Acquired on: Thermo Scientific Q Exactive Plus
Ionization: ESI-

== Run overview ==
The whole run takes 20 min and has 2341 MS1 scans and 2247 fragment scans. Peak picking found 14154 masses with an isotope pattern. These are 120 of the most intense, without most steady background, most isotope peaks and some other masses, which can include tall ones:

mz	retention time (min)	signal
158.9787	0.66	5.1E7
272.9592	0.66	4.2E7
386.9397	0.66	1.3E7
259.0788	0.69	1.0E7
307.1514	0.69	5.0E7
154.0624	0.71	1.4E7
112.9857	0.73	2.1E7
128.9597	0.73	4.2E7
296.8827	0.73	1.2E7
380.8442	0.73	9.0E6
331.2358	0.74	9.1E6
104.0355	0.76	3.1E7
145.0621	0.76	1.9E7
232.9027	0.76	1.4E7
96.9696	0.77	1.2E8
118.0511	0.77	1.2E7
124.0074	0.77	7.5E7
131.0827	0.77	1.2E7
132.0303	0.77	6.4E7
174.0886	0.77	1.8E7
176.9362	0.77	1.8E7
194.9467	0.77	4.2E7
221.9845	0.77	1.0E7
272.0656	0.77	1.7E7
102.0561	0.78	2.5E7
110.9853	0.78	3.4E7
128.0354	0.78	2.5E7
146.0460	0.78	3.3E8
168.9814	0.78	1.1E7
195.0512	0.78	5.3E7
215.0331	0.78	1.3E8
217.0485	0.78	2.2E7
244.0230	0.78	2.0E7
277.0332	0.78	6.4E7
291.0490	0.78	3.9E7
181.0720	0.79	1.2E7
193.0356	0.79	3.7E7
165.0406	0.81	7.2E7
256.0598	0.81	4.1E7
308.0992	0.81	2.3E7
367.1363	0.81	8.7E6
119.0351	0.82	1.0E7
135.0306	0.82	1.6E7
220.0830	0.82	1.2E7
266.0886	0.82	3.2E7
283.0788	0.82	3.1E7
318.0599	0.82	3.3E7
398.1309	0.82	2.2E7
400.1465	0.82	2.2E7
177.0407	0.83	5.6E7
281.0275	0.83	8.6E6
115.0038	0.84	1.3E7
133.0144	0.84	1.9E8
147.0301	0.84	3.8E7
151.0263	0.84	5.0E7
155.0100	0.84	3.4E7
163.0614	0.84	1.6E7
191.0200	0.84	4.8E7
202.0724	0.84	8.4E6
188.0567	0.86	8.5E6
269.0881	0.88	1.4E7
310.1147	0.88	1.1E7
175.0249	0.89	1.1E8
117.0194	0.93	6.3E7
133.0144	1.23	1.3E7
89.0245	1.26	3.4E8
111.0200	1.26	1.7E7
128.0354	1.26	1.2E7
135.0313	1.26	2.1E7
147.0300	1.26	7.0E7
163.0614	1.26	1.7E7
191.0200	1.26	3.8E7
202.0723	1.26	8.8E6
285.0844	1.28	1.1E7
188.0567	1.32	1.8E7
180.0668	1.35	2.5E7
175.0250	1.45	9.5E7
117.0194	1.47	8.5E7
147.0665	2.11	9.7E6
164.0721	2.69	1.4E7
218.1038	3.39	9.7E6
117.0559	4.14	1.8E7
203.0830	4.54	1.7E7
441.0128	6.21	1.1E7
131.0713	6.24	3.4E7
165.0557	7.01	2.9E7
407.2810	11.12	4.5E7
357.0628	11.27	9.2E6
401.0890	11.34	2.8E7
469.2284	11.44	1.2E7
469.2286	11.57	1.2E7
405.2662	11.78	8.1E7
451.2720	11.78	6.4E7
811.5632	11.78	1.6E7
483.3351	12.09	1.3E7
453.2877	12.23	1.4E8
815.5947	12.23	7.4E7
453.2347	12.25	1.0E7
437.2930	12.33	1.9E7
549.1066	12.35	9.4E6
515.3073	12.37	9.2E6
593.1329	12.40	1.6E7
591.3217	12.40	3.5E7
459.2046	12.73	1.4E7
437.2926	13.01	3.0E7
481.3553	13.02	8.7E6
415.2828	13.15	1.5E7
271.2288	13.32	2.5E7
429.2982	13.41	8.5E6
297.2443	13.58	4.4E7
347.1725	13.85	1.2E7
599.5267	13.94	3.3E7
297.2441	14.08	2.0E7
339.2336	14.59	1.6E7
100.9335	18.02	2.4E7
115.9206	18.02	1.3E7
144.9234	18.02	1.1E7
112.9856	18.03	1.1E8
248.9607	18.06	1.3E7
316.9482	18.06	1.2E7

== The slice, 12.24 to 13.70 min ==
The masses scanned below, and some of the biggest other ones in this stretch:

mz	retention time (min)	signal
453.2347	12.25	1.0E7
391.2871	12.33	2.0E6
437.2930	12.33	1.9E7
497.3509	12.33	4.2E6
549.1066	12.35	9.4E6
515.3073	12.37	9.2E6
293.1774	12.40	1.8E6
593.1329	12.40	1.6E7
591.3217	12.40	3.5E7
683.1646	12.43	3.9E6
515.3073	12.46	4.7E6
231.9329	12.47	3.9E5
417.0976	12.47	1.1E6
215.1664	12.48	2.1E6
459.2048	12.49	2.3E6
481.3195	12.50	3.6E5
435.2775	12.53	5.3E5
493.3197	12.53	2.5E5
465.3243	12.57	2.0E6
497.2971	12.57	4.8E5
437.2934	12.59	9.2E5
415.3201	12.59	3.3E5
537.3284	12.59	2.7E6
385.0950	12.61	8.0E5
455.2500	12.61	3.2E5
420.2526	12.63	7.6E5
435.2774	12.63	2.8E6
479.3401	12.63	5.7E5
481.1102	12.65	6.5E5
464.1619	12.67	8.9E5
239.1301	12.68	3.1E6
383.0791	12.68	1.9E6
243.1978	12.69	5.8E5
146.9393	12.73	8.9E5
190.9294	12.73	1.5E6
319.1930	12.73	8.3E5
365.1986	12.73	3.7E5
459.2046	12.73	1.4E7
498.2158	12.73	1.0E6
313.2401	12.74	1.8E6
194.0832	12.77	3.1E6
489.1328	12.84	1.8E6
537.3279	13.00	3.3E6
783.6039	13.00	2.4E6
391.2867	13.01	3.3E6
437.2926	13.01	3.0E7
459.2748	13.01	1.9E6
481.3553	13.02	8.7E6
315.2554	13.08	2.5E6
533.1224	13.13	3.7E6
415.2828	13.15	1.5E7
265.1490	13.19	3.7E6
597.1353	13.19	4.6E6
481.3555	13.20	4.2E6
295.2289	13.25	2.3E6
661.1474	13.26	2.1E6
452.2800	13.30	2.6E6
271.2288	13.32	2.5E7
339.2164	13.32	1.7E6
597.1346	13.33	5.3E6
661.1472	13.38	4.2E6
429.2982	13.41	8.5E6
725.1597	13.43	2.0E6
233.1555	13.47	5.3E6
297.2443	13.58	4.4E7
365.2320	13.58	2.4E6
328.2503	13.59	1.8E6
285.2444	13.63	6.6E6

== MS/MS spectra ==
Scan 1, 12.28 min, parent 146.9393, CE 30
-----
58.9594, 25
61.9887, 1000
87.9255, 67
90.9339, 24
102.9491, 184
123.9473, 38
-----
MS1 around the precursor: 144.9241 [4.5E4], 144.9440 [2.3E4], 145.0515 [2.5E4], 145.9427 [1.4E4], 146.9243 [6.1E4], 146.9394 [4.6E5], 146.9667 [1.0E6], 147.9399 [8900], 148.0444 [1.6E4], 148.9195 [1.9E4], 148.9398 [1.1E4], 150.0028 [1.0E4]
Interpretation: Likely inorganic or metal-containing ion. A better scan would help confirm this. The spectrum may be mixed.

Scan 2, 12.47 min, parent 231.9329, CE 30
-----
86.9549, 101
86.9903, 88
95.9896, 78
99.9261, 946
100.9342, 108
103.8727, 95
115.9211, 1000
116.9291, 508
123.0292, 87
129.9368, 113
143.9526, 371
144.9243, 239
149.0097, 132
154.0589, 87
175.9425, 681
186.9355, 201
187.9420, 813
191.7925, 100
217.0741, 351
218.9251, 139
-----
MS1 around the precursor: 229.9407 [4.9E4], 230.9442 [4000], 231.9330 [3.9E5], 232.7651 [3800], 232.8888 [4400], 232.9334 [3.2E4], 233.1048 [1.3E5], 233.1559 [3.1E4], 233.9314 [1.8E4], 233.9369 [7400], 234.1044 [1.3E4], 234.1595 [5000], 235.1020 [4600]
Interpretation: Likely inorganic or metal-containing ion.

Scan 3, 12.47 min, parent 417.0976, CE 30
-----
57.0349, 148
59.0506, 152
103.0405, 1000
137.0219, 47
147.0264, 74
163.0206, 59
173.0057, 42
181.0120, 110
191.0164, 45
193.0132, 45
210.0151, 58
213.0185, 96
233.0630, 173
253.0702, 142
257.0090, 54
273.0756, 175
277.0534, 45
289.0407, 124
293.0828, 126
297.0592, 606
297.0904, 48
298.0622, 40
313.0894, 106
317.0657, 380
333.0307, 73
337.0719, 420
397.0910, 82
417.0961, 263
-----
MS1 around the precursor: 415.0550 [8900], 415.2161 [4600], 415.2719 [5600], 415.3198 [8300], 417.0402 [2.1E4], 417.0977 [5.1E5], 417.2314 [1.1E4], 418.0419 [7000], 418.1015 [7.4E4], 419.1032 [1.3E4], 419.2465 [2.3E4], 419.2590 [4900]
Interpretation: No formula scored well. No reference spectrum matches.

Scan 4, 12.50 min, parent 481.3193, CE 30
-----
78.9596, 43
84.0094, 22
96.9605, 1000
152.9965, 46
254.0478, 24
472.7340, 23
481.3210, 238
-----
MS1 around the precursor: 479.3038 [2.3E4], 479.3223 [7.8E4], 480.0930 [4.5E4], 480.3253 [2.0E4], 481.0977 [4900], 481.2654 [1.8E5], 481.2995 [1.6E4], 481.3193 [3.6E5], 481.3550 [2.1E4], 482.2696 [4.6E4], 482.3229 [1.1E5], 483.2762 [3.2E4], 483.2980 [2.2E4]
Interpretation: Composition C27H45O7-; not identified further. A better scan would help confirm this. Much of the strong signal is not assigned to this ion.

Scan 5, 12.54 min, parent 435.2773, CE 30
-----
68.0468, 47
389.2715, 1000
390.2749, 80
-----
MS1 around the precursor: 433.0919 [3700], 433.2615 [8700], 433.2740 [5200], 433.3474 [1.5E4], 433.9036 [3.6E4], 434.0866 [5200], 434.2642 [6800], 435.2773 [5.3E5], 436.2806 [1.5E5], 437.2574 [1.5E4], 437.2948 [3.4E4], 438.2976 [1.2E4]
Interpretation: Composition C25H39O6-; not identified further.

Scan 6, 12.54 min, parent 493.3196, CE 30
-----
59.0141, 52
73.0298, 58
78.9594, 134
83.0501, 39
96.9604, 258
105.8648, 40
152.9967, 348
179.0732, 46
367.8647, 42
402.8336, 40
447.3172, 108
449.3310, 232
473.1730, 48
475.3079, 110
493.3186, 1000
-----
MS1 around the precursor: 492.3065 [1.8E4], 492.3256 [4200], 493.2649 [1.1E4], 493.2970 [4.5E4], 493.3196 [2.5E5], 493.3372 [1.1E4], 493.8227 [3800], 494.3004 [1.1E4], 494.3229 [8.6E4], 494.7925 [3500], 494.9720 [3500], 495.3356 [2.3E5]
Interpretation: Ion formula probably C28H45O7-. A better scan would help confirm this.

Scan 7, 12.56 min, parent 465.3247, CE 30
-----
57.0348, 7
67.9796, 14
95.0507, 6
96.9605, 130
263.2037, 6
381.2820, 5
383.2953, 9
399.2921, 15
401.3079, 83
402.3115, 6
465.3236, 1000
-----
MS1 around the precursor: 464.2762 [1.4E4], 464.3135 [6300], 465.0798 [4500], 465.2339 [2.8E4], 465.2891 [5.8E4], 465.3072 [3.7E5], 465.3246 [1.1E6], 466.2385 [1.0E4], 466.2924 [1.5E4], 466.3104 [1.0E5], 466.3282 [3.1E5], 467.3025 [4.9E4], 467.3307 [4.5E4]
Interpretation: Ion formula probably C27H45O6-.

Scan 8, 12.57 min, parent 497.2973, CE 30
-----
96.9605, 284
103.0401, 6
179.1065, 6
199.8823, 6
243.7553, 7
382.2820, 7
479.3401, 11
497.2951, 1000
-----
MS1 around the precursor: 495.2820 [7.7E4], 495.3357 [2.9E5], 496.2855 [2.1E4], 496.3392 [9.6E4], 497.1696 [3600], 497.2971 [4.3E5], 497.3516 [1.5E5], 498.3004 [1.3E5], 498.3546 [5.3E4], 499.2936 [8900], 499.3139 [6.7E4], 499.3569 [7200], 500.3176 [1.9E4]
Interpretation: Ion formula probably C27H45O6S-. A better scan would help confirm this.
Annotated peaks:
  96.9605 HO4S-
  497.2951 C27H45O6S- precursor
Structure candidates for C27H46O6S [M-H]-, most likely first:
  CC(C)CCCC(CO)C1CCC2C3CC=C4C(O)C(OS(=O)(=O)O)CCC4(C)C3CCC12C: 0.05
  CC(C)C(CCC(C)C1CCC2C3C(O)CC4CC(=O)CCC4(C)C3CCC12C)OS(=O)(=O)O (in silico): 0.04
  CC(C)CCCC(COS(=O)(=O)O)C1CCC2C3CC=C4C(O)C(O)CCC4(C)C3CCC12C: 0.03
  none of these: 0.88

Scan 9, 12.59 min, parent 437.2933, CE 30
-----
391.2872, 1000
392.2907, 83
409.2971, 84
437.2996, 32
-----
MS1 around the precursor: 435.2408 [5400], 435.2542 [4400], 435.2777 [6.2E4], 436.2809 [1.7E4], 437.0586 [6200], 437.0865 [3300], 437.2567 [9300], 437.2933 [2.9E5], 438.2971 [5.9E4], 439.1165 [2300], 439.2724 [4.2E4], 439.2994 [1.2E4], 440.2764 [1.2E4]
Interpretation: Composition C25H41O6-; not identified further.

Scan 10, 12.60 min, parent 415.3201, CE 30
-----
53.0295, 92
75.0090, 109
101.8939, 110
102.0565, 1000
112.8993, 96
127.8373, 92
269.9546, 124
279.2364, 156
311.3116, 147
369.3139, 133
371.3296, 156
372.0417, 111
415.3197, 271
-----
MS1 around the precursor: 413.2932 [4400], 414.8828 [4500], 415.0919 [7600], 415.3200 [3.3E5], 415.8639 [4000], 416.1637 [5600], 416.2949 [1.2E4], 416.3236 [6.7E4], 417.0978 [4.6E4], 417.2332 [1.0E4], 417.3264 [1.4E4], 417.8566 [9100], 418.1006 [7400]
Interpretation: Precursor loses CO2 to 371.3296, CH2O2 to 369.3139. No formula scored well. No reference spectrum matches.

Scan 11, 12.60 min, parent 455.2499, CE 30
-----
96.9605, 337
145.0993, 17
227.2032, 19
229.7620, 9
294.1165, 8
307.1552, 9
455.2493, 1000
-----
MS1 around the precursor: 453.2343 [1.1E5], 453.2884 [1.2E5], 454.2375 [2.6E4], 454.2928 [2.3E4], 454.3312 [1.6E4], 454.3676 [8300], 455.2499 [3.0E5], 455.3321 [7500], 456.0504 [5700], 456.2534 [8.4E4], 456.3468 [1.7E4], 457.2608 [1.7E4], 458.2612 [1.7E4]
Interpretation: Tentatively SLCA - Sulfolithocholic acid, CC(CCC(=O)O)C1CCC2C3CCC4CC(OS(=O)(=O)O)CCC4(C)C3CCC12C or a related isomer (C24H40O6S, [M-H]-). A better scan would help confirm this.
Annotated peaks:
  96.9605 HO4S-
  455.2493 C24H39O6S- precursor
Structure candidates for C24H40O6S [M-H]-, most likely first:
  SLCA - Sulfolithocholic acid, CC(CCC(=O)O)C1CCC2C3CCC4CC(OS(=O)(=O)O)CCC4(C)C3CCC12C: 0.39
  none of these: 0.61

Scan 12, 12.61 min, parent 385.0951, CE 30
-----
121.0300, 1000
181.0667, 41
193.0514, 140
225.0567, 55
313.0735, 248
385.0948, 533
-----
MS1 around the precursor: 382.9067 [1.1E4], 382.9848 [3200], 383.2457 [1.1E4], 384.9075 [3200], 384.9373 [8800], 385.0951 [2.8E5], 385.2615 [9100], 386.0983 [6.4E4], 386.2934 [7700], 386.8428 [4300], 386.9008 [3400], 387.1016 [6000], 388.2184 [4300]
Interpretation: C20H17O8-; most likely C20H18O8 as [M-H]-. No structure assigned.
Annotated peaks:
  121.0300 C7H5O2-
  181.0667 C13H9O-
  193.0514 C10H9O4-
  225.0567 C14H9O3-
  385.0948 C20H17O8- precursor

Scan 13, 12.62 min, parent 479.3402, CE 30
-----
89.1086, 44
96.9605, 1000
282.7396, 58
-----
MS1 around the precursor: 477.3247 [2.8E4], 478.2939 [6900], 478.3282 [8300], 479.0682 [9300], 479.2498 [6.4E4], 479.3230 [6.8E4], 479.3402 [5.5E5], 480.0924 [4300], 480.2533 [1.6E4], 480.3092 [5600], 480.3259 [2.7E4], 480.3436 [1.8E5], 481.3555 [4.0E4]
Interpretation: Ion formula probably C28H47O6-. A better scan would help confirm this.

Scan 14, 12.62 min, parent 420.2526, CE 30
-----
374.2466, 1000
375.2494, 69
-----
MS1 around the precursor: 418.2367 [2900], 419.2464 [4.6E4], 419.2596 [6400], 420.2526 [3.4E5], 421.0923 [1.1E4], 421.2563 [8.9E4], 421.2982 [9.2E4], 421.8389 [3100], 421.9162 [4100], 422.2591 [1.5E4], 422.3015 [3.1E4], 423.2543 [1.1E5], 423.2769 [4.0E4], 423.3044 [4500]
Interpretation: Composition C22H34N3O5-; not identified further.

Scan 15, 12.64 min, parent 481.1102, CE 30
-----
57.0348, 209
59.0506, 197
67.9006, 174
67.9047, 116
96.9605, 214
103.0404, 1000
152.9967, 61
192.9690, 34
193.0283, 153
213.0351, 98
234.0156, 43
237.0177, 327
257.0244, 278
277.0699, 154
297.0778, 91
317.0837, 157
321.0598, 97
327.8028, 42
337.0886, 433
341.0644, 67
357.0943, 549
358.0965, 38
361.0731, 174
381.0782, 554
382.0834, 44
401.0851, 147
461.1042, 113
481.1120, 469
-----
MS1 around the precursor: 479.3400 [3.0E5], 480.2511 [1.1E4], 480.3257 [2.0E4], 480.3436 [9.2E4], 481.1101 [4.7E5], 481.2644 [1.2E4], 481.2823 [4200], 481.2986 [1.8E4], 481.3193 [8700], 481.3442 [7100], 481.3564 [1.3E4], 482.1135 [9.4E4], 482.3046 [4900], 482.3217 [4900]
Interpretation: Precursor loses HF to 461.1042. No formula scored well. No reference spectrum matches.

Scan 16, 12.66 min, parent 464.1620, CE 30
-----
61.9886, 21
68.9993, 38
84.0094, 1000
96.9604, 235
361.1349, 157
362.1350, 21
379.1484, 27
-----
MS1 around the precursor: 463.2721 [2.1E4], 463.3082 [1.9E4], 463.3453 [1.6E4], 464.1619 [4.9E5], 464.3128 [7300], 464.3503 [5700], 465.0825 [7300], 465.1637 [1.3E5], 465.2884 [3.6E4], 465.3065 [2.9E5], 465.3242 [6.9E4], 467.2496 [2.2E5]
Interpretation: No formula scored well. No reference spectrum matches.

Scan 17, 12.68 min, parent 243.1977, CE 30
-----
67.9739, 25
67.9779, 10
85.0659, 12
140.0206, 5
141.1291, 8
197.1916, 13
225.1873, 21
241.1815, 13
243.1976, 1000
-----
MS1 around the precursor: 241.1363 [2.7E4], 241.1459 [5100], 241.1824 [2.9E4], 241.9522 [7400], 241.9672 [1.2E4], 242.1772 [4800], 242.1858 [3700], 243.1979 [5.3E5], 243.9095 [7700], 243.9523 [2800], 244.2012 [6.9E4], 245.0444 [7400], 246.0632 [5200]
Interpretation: Ion formula probably C14H27O3-.

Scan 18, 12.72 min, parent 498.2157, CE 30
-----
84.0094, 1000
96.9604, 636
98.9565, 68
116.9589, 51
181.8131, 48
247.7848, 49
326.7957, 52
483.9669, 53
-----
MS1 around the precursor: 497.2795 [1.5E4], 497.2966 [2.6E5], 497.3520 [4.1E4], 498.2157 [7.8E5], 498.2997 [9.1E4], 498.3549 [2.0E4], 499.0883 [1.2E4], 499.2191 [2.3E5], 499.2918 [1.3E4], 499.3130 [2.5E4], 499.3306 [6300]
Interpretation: Ranked ion formulas (unconfirmed): C24H36NO8S-, score 0.24. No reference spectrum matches.

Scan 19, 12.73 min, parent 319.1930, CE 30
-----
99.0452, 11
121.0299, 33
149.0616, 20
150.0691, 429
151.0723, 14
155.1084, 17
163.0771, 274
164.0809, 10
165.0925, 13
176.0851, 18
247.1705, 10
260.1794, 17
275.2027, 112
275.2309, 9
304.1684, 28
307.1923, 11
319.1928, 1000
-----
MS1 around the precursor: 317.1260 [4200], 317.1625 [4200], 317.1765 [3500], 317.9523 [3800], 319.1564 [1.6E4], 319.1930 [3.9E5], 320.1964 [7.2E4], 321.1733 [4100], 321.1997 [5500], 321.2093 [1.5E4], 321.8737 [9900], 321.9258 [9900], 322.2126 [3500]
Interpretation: [M-H]- of C19H28O4; best candidate, uncertain: 5'-Carboxy-alpha-chromanol, Cc1c(C)c2c(c(C)c1O)CCC(C)(CCCC(C)C(=O)O)O2.
Annotated peaks:
  121.0299 C7H5O2-
  149.0616 C9H9O2-
  150.0691 C9H10O2-•
  155.1084 C9H15O2-
  163.0771 C10H11O2-
  275.2027 C18H27O2- loss of CO2
  319.1928 C19H27O4- precursor
Structure candidates for C19H28O4 [M-H]-, most likely first:
  5'-Carboxy-alpha-chromanol, Cc1c(C)c2c(c(C)c1O)CCC(C)(CCCC(C)C(=O)O)O2: 0.53
  CC1=C(C)C(=O)C(CCCCCCCCCC(=O)O)=C(C)C1=O: 0.06
  CCCCCCC1(C(=O)O)CCc2c(C)c(O)c(C)c(C)c2O1: 0.06
  CCC1CCc2c(C)c(O)c(C)c(C)c2OCCCCC(=O)O1: 0.03
  none of these: 0.32

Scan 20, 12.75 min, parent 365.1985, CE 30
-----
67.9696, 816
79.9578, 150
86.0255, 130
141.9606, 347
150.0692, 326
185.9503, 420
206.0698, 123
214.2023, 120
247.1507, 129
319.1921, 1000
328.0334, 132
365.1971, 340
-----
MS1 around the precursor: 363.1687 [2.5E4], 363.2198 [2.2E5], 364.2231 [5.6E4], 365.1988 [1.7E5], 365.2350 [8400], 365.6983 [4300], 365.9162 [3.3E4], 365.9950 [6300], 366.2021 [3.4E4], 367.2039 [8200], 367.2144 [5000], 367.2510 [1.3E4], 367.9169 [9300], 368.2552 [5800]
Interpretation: Comes out with scan 19, and the two masses fit one molecule, C19H28O4, as [M-H]- there and [M+HCOO]- here. That would make the ion C20H29O6-.

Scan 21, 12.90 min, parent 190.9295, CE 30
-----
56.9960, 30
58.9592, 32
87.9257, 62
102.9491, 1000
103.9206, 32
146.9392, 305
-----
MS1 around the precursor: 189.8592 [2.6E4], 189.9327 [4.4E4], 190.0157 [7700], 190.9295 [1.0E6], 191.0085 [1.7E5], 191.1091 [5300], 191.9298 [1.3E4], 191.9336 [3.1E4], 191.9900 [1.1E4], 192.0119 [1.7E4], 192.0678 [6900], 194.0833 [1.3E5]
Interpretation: Likely inorganic or metal-containing ion.

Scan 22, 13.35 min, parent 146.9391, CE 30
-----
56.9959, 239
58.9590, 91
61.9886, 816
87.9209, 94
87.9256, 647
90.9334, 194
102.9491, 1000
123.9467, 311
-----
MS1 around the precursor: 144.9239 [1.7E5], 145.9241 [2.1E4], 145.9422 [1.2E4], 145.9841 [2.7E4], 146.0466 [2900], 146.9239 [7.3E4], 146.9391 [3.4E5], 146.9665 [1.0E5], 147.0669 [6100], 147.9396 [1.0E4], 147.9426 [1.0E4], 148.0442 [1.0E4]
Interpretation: Likely inorganic or metal-containing ion.

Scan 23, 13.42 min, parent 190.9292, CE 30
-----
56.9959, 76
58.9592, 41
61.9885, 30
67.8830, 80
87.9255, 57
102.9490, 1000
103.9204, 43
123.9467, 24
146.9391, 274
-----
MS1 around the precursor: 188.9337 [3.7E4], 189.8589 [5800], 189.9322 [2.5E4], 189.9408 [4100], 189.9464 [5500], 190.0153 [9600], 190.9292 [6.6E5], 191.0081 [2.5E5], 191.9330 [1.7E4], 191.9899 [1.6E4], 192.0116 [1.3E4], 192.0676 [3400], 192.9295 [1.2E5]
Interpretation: Likely inorganic or metal-containing ion.

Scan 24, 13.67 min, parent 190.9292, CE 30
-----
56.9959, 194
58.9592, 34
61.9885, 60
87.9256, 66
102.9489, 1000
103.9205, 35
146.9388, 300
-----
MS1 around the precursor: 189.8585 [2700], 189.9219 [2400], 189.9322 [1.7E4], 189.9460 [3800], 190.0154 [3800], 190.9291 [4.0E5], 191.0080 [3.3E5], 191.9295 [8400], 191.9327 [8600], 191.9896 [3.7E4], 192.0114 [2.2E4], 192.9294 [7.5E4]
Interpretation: Likely inorganic or metal-containing ion.

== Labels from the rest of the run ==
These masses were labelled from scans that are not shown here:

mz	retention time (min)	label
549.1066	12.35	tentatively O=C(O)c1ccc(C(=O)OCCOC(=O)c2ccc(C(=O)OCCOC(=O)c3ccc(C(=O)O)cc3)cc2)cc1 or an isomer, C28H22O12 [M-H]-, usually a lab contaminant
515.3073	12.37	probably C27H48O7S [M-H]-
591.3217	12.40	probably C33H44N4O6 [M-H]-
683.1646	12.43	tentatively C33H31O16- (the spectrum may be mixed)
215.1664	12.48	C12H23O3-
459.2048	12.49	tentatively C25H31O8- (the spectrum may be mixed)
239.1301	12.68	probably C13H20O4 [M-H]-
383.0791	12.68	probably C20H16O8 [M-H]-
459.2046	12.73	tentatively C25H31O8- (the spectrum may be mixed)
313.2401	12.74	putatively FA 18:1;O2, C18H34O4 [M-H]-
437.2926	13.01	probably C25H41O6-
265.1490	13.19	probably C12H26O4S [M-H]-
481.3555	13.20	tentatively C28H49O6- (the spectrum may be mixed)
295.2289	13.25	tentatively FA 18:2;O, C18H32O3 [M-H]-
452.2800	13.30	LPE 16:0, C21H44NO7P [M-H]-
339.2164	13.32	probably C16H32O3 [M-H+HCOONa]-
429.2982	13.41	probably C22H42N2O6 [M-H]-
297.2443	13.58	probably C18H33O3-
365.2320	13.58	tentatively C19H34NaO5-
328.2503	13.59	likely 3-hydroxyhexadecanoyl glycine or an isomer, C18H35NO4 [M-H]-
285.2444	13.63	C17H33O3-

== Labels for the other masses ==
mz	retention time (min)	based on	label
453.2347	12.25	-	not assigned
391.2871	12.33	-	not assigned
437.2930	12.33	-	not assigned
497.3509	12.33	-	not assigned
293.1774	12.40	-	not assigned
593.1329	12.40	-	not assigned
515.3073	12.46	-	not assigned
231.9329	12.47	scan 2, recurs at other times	probably an inorganic or metal-containing ion (perhaps background, or a peak's tail)
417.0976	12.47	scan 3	not assigned
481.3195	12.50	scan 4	probably C27H45O7- (the spectrum may be mixed)
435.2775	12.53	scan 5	probably C25H39O6-
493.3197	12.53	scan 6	tentatively C28H45O7-
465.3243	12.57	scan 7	tentatively C27H45O6-
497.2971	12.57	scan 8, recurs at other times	tentatively C27H45O6S- (perhaps background, or a peak's tail)
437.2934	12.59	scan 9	probably C25H41O6-
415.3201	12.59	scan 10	not assigned
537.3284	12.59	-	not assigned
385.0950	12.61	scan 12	probably C20H18O8 [M-H]-
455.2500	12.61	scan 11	tentatively SLCA - Sulfolithocholic acid or an isomer, C24H40O6S [M-H]-
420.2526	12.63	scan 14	probably C22H34N3O5-
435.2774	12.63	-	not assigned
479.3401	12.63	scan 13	tentatively C28H47O6-
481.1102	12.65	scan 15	not assigned
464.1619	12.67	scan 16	not assigned
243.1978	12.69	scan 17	tentatively C14H27O3-
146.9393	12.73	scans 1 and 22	probably an inorganic or metal-containing ion
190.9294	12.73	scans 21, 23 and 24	probably an inorganic or metal-containing ion
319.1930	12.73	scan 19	tentatively 5'-Carboxy-alpha-chromanol, C19H28O4 [M-H]-
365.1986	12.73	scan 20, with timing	probably [M+HCOO]- of the molecule that gives 319.1930 (tentatively 5'-Carboxy-alpha-chromanol)
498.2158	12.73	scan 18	not assigned
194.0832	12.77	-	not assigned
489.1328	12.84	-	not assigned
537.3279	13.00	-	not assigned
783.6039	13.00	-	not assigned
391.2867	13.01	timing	probably [M-H]- of the molecule that gives 437.2926 (C24H40O4)
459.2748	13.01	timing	probably [M-H+HCOONa]- of the molecule that gives 437.2926 (C24H40O4)
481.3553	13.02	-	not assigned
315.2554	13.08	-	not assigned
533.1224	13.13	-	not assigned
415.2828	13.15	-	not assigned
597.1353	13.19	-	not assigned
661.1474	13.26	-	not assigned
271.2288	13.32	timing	probably [M-H]- of the molecule that gives 339.2164 (C16H32O3)
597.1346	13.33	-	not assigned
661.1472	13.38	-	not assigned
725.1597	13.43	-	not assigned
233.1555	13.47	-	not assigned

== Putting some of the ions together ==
- At 12.73 min, 2 masses probably come from one molecule, tentatively 5'-Carboxy-alpha-chromanol (C19H28O4): 319.1930 [M-H]- and 365.1986 [M+HCOO]-.
- At 13.01 min, 3 masses probably come from one molecule, C24H40O4: 437.2926 [M+HCOO]-, 391.2867 [M-H]- and 459.2748 [M-H+HCOONa]-.
- At 13.32 min, 2 masses probably come from one molecule, C16H32O3: 339.2164 [M-H+HCOONa]- and 271.2288 [M-H]-.